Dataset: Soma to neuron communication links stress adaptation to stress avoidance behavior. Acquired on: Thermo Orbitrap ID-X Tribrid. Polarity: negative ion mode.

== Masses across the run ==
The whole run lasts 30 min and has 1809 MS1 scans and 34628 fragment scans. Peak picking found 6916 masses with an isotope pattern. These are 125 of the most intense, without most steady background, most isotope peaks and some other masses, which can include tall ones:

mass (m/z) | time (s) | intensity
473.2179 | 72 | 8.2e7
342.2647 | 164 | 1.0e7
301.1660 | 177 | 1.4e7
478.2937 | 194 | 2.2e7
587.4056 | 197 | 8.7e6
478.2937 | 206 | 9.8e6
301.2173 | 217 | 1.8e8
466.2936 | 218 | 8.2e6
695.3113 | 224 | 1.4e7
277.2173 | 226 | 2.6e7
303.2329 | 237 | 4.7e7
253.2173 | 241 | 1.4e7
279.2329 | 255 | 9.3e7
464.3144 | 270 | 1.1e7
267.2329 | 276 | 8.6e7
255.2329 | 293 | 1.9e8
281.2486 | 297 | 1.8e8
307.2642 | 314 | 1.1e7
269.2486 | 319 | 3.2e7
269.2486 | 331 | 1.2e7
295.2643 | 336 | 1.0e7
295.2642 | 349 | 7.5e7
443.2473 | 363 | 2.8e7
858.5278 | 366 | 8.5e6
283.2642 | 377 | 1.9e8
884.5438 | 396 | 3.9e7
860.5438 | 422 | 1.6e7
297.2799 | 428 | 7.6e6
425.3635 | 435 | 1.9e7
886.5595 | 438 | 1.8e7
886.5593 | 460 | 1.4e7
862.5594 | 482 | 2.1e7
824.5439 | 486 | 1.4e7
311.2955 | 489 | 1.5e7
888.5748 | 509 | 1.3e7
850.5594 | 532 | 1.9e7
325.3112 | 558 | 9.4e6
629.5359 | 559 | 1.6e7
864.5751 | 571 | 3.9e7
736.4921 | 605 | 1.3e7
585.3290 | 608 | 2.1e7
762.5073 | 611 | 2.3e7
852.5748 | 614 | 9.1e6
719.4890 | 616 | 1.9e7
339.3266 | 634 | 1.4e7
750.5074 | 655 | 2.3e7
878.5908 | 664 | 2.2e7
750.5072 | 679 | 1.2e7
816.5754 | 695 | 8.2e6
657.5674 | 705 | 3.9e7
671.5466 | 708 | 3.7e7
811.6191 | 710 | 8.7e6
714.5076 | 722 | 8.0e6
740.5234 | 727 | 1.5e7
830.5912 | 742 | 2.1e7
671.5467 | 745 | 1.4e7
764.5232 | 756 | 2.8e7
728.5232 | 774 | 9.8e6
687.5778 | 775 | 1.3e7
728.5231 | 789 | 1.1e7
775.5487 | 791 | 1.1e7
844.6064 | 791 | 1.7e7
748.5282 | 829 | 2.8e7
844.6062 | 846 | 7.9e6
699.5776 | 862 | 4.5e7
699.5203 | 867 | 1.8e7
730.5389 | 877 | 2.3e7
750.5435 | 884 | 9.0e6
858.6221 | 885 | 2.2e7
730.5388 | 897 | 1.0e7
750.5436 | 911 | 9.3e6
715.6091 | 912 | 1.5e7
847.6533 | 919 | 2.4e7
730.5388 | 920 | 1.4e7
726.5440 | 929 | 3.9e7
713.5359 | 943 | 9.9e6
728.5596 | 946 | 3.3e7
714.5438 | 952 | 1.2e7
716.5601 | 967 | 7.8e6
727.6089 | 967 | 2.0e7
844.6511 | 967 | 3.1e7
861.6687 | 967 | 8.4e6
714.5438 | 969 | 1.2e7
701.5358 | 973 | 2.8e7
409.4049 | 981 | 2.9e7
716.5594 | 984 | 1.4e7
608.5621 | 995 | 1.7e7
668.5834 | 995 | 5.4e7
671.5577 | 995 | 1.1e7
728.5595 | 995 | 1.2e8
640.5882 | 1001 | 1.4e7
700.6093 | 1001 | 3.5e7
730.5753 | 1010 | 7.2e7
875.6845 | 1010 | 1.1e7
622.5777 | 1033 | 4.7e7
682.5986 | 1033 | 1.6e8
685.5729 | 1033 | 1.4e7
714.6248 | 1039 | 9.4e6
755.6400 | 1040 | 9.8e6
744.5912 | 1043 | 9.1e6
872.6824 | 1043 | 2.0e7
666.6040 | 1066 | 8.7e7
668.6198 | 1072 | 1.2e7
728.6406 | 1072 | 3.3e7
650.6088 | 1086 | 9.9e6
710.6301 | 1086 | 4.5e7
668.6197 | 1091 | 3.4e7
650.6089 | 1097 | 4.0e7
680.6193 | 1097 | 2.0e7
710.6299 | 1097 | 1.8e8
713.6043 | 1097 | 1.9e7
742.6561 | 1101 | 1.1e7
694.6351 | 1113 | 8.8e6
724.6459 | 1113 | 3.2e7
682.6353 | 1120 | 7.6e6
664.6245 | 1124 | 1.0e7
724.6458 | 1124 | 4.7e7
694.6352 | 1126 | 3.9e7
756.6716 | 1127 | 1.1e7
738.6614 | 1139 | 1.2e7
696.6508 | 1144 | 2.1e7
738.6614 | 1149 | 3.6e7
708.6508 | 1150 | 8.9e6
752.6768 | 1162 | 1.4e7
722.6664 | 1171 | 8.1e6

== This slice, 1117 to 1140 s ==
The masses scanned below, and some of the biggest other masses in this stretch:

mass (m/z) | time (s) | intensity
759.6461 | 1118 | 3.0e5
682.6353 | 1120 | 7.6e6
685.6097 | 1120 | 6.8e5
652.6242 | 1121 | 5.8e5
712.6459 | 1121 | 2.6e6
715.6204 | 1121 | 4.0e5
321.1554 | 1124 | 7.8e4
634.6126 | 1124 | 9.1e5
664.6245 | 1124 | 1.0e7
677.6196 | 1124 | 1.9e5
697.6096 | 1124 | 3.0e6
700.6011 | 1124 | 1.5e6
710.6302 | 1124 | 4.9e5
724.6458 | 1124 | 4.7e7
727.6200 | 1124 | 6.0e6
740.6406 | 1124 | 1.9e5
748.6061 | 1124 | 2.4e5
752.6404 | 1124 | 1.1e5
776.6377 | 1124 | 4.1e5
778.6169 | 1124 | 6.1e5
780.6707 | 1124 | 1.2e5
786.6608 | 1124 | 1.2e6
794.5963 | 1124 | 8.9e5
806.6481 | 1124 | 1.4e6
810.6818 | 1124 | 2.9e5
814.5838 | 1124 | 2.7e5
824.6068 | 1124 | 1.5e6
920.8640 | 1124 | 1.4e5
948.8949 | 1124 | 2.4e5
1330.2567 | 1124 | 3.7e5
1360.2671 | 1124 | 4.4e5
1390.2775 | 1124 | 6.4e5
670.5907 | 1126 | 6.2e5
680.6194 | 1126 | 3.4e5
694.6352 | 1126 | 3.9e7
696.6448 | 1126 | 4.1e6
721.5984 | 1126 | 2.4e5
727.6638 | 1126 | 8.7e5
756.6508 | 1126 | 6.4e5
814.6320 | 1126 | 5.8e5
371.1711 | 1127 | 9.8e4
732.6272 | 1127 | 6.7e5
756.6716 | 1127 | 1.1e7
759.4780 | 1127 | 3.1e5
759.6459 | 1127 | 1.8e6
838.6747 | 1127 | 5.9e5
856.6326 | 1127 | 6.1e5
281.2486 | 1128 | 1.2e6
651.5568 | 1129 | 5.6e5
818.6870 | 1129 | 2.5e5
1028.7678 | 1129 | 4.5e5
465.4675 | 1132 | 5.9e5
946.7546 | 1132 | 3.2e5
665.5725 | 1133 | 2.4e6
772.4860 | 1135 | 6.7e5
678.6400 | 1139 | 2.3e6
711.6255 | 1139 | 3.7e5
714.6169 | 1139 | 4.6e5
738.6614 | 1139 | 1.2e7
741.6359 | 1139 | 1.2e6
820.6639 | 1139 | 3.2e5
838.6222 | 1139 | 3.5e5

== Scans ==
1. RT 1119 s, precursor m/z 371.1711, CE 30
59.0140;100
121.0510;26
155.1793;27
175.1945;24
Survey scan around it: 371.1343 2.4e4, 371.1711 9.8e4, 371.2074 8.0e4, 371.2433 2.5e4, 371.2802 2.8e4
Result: Tentative composition C18H27O8-. Estimated probability 0.82. The spectrum may be mixed.
Peak formulas, by exact mass:
  121.0510: C4H9O4-
  59.0140: C2H3O2-

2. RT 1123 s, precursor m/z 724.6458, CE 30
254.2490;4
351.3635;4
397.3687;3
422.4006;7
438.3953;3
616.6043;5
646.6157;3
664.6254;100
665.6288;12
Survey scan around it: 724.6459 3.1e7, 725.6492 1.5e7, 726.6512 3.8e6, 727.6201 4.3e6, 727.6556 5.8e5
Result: Ion formula C44H86NO6-; adduct and structure open. Estimated probability 1.00. Class: Sphingolipids.
Peak formulas, by exact mass:
  664.6254: C42H82NO4- (C2H4O2 lost)
  616.6043: C41H78NO2- (C3H8O4 lost)
  422.4006: C27H52NO2-
  351.3635: C24H47O-

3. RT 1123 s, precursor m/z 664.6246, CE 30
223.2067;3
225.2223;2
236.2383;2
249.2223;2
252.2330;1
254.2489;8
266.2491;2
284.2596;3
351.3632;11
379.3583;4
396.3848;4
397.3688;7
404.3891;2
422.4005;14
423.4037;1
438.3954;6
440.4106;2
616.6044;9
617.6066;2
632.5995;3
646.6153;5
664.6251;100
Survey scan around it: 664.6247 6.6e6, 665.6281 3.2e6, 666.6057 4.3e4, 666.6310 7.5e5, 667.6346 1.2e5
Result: Comes out with scan 2, and together they fit one molecule, C42H83NO4, as [M+CH3COO]- there and [M-H]- here. The ion is then C42H82NO4-.
Peak formulas, by exact mass:
  664.6251: precursor
  646.6153: C42H80NO3- (H2O lost)
  632.5995: C41H78NO3- (CH4O lost)
  616.6044: C41H78NO2- (CH4O2 lost)
  440.4106: C27H54NO3-
  438.3954: C27H52NO3-
  422.4005: C27H52NO2-
  404.3891: C27H50NO-
  397.3688: C25H49O3-
  396.3848: C25H50NO2-
  379.3583: C25H47O2-
  351.3632: C24H47O-
  284.2596: C17H34NO2-
  266.2491: C17H32NO-
  254.2489: C16H32NO-
  252.2330: C16H30NO-
  249.2223: C17H29O-
  236.2383: C16H30N-
  225.2223: C15H29O-
  223.2067: C15H27O-

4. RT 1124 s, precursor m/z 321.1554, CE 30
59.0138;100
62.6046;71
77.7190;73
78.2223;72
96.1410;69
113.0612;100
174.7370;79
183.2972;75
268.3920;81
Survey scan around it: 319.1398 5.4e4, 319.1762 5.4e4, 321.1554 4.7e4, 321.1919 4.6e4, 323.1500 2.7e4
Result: Ion formula C14H25O8-; adduct and structure open. A better scan would help confirm this. Much of the strong signal is not assigned to this ion.

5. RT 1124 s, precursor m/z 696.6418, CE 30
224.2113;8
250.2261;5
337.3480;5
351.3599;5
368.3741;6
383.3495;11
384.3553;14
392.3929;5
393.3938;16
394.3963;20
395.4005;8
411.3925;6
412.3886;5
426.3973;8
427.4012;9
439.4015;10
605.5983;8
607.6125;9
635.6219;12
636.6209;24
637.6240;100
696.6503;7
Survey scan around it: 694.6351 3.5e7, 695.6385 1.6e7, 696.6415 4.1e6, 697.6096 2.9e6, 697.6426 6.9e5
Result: Likely inorganic or metal-containing ion. A better scan would help confirm this. Estimated probability 0.78.

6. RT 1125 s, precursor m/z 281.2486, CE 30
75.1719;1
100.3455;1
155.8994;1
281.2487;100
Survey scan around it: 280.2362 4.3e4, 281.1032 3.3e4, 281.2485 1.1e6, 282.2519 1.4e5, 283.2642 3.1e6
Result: Ion formula C18H33O2-; adduct and structure open. May be an in-source fragment.

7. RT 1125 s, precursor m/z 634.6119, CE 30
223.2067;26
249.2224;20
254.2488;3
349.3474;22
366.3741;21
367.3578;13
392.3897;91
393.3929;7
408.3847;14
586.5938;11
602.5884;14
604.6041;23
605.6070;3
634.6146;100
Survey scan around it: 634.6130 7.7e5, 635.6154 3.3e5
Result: Ion formula C41H80NO3-; adduct and structure open. Estimated probability 0.99. Class: Sphingolipids.
Peak formulas, by exact mass:
  634.6146: precursor
  604.6041: C40H78NO2- (CH2O lost)
  602.5884: C40H76NO2- (CH4O lost)
  586.5938: C40H76NO- (CH4O2 lost)
  408.3847: C26H50NO2-
  392.3897: C26H50NO-
  367.3578: C24H47O2-
  366.3741: C24H48NO-
  349.3474: C24H45O-
  249.2224: C17H29O-
  223.2067: C15H27O-

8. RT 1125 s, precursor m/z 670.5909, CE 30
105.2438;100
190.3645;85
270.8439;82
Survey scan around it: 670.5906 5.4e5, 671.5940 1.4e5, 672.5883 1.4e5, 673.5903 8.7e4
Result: Appears at about the same time as scan 7, and together they fit one molecule, C41H81NO3, as [M-H]- there and [M+Cl]- here. That would make the ion C41H81ClNO3-.

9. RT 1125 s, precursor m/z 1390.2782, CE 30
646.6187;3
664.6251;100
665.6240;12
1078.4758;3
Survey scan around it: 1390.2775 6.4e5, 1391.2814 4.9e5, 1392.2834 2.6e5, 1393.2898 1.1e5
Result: Tentative composition C86H169N2O10-. This ion alone may not settle the call. Much of the strong signal is not assigned to this ion.

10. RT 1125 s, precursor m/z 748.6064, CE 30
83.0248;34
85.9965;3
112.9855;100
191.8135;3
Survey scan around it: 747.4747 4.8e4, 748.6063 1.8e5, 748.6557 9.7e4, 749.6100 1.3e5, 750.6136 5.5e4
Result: Elutes with scan 7, and together they fit one molecule, C41H81NO3, as [M-H]- there and [M+CF3COO]- here. That would make the ion C43H81F3NO5-.
Peak formulas, by exact mass:
  112.9855: C2F3O2-

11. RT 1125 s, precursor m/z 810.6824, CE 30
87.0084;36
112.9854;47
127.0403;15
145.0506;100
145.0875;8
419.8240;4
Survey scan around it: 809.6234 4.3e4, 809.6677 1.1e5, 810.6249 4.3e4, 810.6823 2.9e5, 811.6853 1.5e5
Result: Unknown.

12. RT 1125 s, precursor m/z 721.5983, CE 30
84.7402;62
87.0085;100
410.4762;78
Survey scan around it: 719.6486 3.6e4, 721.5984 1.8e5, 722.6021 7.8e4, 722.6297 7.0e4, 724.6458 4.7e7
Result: Tentative composition C44H81O7-. A better scan would help confirm this. Much of the strong signal is not assigned to this ion.

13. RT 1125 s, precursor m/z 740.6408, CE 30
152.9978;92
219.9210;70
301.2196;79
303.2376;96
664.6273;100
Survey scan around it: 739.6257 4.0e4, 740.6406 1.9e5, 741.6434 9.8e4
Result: Tentative composition C44H86NO7-. This ion alone may not settle the call. Much of the strong signal is not assigned to this ion.

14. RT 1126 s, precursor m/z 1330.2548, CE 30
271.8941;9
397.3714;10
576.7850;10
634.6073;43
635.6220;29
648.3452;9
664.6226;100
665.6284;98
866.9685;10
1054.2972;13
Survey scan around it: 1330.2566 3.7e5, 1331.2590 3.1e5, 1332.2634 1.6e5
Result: Appears at about the same time as scan 2, and the two masses fit one molecule, C42H83NO4, as [M+CH3COO]- there and [2M-H]- here. That would make the ion C84H165N2O8-.

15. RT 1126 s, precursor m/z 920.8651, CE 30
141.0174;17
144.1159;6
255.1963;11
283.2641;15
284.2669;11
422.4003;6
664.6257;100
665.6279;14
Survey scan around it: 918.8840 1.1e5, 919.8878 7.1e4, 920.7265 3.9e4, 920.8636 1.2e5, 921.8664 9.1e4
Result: Tentative composition C58H114NO6-. A better scan would help confirm this. Estimated probability 0.88.
Peak formulas, by exact mass:
  664.6257: C42H82NO4-
  422.4003: C27H52NO2-
  283.2641: C18H35O2-
  255.1963: C15H27O3-

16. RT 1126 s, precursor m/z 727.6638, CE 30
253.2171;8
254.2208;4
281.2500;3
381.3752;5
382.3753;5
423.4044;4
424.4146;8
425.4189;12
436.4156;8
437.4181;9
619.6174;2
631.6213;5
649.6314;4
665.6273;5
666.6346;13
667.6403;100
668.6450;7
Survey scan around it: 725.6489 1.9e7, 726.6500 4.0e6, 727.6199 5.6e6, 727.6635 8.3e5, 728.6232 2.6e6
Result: Ion formula C44H88NO6-; adduct and structure open. The selected precursor is its M+1 isotope peak. The spectrum may be mixed.

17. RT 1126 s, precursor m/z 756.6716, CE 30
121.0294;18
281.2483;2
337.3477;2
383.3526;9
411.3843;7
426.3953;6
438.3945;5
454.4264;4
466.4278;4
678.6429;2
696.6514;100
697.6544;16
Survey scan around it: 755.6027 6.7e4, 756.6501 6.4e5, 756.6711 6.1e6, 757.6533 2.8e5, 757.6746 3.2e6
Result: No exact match. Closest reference: Cer 42:0;O4 ([M+CH3COO]- 742.6566), shifted by +14.0157 (+CH2). That gives C43H87NO5 ([M+CH3COO]-). Most simply one more CH2 (methylated form or homolog), position undetermined. The link is tentative.
Peak formulas, by exact mass:
  696.6514: C43H86NO5- (C2H4O2 lost)
  438.3945: C27H52NO3-
  426.3953: C26H52NO3-
  383.3526: C24H47O3-
  337.3477: C23H45O-
  281.2483: C18H33O2-

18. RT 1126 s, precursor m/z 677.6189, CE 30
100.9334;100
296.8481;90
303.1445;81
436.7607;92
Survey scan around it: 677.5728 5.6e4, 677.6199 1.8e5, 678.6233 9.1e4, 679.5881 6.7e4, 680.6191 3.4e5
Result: Likely inorganic or metal-containing ion. Estimated probability 0.65.

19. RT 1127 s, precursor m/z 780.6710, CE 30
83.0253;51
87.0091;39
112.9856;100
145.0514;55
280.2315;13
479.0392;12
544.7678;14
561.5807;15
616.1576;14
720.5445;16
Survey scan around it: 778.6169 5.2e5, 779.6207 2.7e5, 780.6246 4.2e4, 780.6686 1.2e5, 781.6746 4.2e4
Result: Unknown.

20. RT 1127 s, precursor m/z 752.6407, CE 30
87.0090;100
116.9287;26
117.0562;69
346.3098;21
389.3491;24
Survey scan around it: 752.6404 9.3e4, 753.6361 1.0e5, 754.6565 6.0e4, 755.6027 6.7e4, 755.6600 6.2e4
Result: Unknown.

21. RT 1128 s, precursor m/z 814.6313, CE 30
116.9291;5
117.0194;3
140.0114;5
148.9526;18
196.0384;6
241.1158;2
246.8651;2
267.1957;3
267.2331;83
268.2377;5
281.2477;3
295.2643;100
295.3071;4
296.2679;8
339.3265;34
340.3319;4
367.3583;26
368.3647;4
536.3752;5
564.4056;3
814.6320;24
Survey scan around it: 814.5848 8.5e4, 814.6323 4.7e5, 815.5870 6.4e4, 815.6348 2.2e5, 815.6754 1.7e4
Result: Fragments are those of a phosphatidylethanolamine. Mass fits PE 41:1, C46H90NO8P, as [M-H]-.
Peak formulas, by exact mass:
  814.6320: precursor
  367.3583: C24H47O2-
  339.3265: C22H43O2-
  295.2643: C19H35O2-
  267.2331: C17H31O2-
  196.0384: C5H11NO5P-
  148.9526: C2NO5P-•
  140.0114: C2H7NO4P-

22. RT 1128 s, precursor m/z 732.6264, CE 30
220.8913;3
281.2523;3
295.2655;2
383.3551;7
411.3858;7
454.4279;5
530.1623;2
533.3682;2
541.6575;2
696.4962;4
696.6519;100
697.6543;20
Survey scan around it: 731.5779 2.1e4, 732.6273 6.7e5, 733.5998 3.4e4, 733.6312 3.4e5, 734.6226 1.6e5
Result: Comes out with scan 17, and the two masses fit one molecule, C43H87NO5, as [M+CH3COO]- there and [M+Cl]- here. So this ion is probably C43H87ClNO5-.
Peak formulas, by exact mass:
  696.6519: C43H86NO5- (HCl lost)
  454.4279: C28H56NO3-

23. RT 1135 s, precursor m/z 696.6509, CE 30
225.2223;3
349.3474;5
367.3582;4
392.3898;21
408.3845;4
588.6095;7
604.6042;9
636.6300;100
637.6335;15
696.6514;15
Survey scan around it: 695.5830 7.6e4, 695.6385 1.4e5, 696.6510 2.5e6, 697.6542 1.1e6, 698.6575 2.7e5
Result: Ion formula C43H86NO5-; adduct and structure open. Estimated probability 1.00. Class: Sphingolipids.
Peak formulas, by exact mass:
  696.6514: precursor
  636.6300: C41H82NO3- (C2H4O2 lost)
  604.6042: C40H78NO2- (C3H8O3 lost)
  588.6095: C40H78NO- (C3H8O4 lost)
  408.3845: C26H50NO2-
  392.3898: C26H50NO-
  349.3474: C24H45O-

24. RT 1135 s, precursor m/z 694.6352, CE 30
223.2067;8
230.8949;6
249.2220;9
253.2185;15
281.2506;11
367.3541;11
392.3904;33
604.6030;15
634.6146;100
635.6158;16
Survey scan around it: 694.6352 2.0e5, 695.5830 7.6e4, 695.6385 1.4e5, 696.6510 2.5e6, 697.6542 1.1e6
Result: Appears at about the same time as scan 13, and the two masses fit one molecule, C43H85NO5, as [M+HCOO]- there and [M-H]- here. Without that clue: [M+CH3COO]- of Cer 41:1;O2, C41H81NO3. Estimated probability 0.91.
Peak formulas, by exact mass:
  634.6146: C41H80NO3- (C2H4O2 lost)
  604.6030: C40H78NO2- (C3H6O3 lost)
  392.3904: C26H50NO-
  249.2220: C17H29O-
  223.2067: C15H27O-

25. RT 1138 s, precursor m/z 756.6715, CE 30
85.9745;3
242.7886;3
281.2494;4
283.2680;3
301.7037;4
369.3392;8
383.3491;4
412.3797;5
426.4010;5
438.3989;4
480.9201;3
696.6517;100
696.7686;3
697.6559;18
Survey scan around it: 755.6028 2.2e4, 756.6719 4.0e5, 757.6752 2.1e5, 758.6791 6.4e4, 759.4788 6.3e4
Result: Ion C45H90NO7-, likely [M+CH3COO]- of C43H87NO5; structure open. Estimated probability 0.93. Class: Sphingolipids.
Peak formulas, by exact mass:
  696.6517: C43H86NO5- (C2H4O2 lost)
  412.3797: C25H50NO3-

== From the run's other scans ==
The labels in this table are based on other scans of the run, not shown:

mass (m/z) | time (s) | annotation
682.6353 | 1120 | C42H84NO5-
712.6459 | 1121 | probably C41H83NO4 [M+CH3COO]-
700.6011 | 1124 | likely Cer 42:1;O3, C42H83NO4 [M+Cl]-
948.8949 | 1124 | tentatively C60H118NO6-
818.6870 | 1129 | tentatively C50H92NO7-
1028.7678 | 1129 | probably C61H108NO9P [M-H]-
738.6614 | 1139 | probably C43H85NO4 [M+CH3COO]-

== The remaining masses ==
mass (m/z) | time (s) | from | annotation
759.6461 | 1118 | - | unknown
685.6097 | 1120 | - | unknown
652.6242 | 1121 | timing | probably [M-H]- of the molecule that gives 712.6459 (C41H83NO4)
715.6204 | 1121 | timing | probably [M+NO3]- of the molecule that gives 712.6459 (C41H83NO4)
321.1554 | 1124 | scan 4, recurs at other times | probably C14H25O8- (the spectrum may be mixed) (perhaps background, or a peak's tail)
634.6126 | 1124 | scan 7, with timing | probably [M-H]- of the molecule that gives 694.6352 (Cer 41:1;O2)
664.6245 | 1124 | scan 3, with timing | probably [M-H]- of the molecule that gives 700.6011 (likely Cer 42:1;O3)
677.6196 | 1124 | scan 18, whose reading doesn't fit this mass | unknown
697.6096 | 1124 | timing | probably [M+NO3]- of the molecule that gives 694.6352 (Cer 41:1;O2)
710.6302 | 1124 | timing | probably [M+HCOO]- of the molecule that gives 700.6011 (likely Cer 42:1;O3)
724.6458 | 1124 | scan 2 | C44H86NO6-
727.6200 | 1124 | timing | probably [M+NO3]- of the molecule that gives 700.6011 (likely Cer 42:1;O3)
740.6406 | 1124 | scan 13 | tentatively C44H86NO7- (the spectrum may be mixed), which with 776.6377 and 1390.2775 fits [M+HCOO]- of C43H85NO5
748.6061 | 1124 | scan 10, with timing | probably [M+CF3COO]- of the molecule that gives 694.6352 (Cer 41:1;O2)
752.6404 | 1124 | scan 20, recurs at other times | unknown (perhaps background, or a peak's tail)
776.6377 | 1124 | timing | probably [M-H+CH3COONa]- of the molecule that gives 740.6406 (tentatively C43H85NO5)
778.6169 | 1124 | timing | probably [M+CF3COO]- of the molecule that gives 700.6011 (likely Cer 42:1;O3)
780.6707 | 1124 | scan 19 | unknown
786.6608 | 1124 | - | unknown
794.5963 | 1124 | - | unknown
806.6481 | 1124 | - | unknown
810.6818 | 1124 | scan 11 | unknown
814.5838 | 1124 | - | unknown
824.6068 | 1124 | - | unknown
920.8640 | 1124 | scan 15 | tentatively C58H114NO6-
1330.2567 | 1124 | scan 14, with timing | probably [2M-H]- of the molecule that gives 700.6011 (likely Cer 42:1;O3)
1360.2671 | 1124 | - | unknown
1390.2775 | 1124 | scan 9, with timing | probably [2M-H]- of the molecule that gives 740.6406 (tentatively C43H85NO5)
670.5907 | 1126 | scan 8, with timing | probably [M+Cl]- of the molecule that gives 694.6352 (Cer 41:1;O2)
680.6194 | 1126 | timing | probably [M+HCOO]- of the molecule that gives 694.6352 (Cer 41:1;O2)
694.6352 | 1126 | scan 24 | Cer 41:1;O2, C41H81NO3 [M+CH3COO]-
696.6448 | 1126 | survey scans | probably an isotope peak of 694.6352
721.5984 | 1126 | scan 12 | tentatively C44H81O7- (the spectrum may be mixed)
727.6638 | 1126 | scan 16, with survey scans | probably an isotope peak of 724.6458
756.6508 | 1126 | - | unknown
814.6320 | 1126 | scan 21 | PE 41:1, C46H90NO8P [M-H]-
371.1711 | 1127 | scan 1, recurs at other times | tentatively C18H27O8- (the spectrum may be mixed) (perhaps background, or a peak's tail)
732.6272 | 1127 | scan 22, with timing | probably [M+Cl]- of the molecule that gives 756.6716 (C43H87NO5)
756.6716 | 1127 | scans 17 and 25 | probably C43H87NO5 [M+CH3COO]-
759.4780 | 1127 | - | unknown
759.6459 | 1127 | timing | probably [M+NO3]- of the molecule that gives 756.6716 (C43H87NO5)
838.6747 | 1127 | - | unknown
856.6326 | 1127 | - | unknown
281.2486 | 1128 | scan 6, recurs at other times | probably C18H33O2- (perhaps background, or a peak's tail)
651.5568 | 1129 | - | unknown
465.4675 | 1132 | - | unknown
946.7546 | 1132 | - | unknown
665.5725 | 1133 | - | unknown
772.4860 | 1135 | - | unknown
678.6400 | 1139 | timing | probably [M-H]- of the molecule that gives 738.6614 (C43H85NO4)
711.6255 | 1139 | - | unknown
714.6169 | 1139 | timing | probably [M+Cl]- of the molecule that gives 738.6614 (C43H85NO4)
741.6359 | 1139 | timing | probably [M+NO3]- of the molecule that gives 738.6614 (C43H85NO4)
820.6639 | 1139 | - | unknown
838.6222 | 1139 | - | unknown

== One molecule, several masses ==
- At 1121 s, 3 masses probably come from one molecule, C41H83NO4: 712.6459 [M+CH3COO]-, 652.6242 [M-H]- and 715.6204 [M+NO3]-.
- At 1124 s, 6 masses probably come from one molecule, likely Cer 42:1;O3 (C42H83NO4): 700.6011 [M+Cl]-, 664.6245 [M-H]-, 710.6302 [M+HCOO]-, 727.6200 [M+NO3]-, 778.6169 [M+CF3COO]- and 1330.2567 [2M-H]-.
- At 1124 s, 3 masses probably come from one molecule, C43H85NO5: 740.6406 [M+HCOO]-, 776.6377 [M-H+CH3COONa]- and 1390.2775 [2M-H]-.
- At 1126 s, 6 masses probably come from one molecule, Cer 41:1;O2 (C41H81NO3): 694.6352 [M+CH3COO]-, 634.6126 [M-H]-, 680.6194 [M+HCOO]-, 670.5907 [M+Cl]-, 697.6096 [M+NO3]- and 748.6061 [M+CF3COO]-.
- At 1127 s, 3 masses probably come from one molecule, C43H87NO5: 756.6716 [M+CH3COO]-, 732.6272 [M+Cl]- and 759.6459 [M+NO3]-.
- At 1139 s, 4 masses probably come from one molecule, C43H85NO4: 738.6614 [M+CH3COO]-, 678.6400 [M-H]-, 714.6169 [M+Cl]- and 741.6359 [M+NO3]-.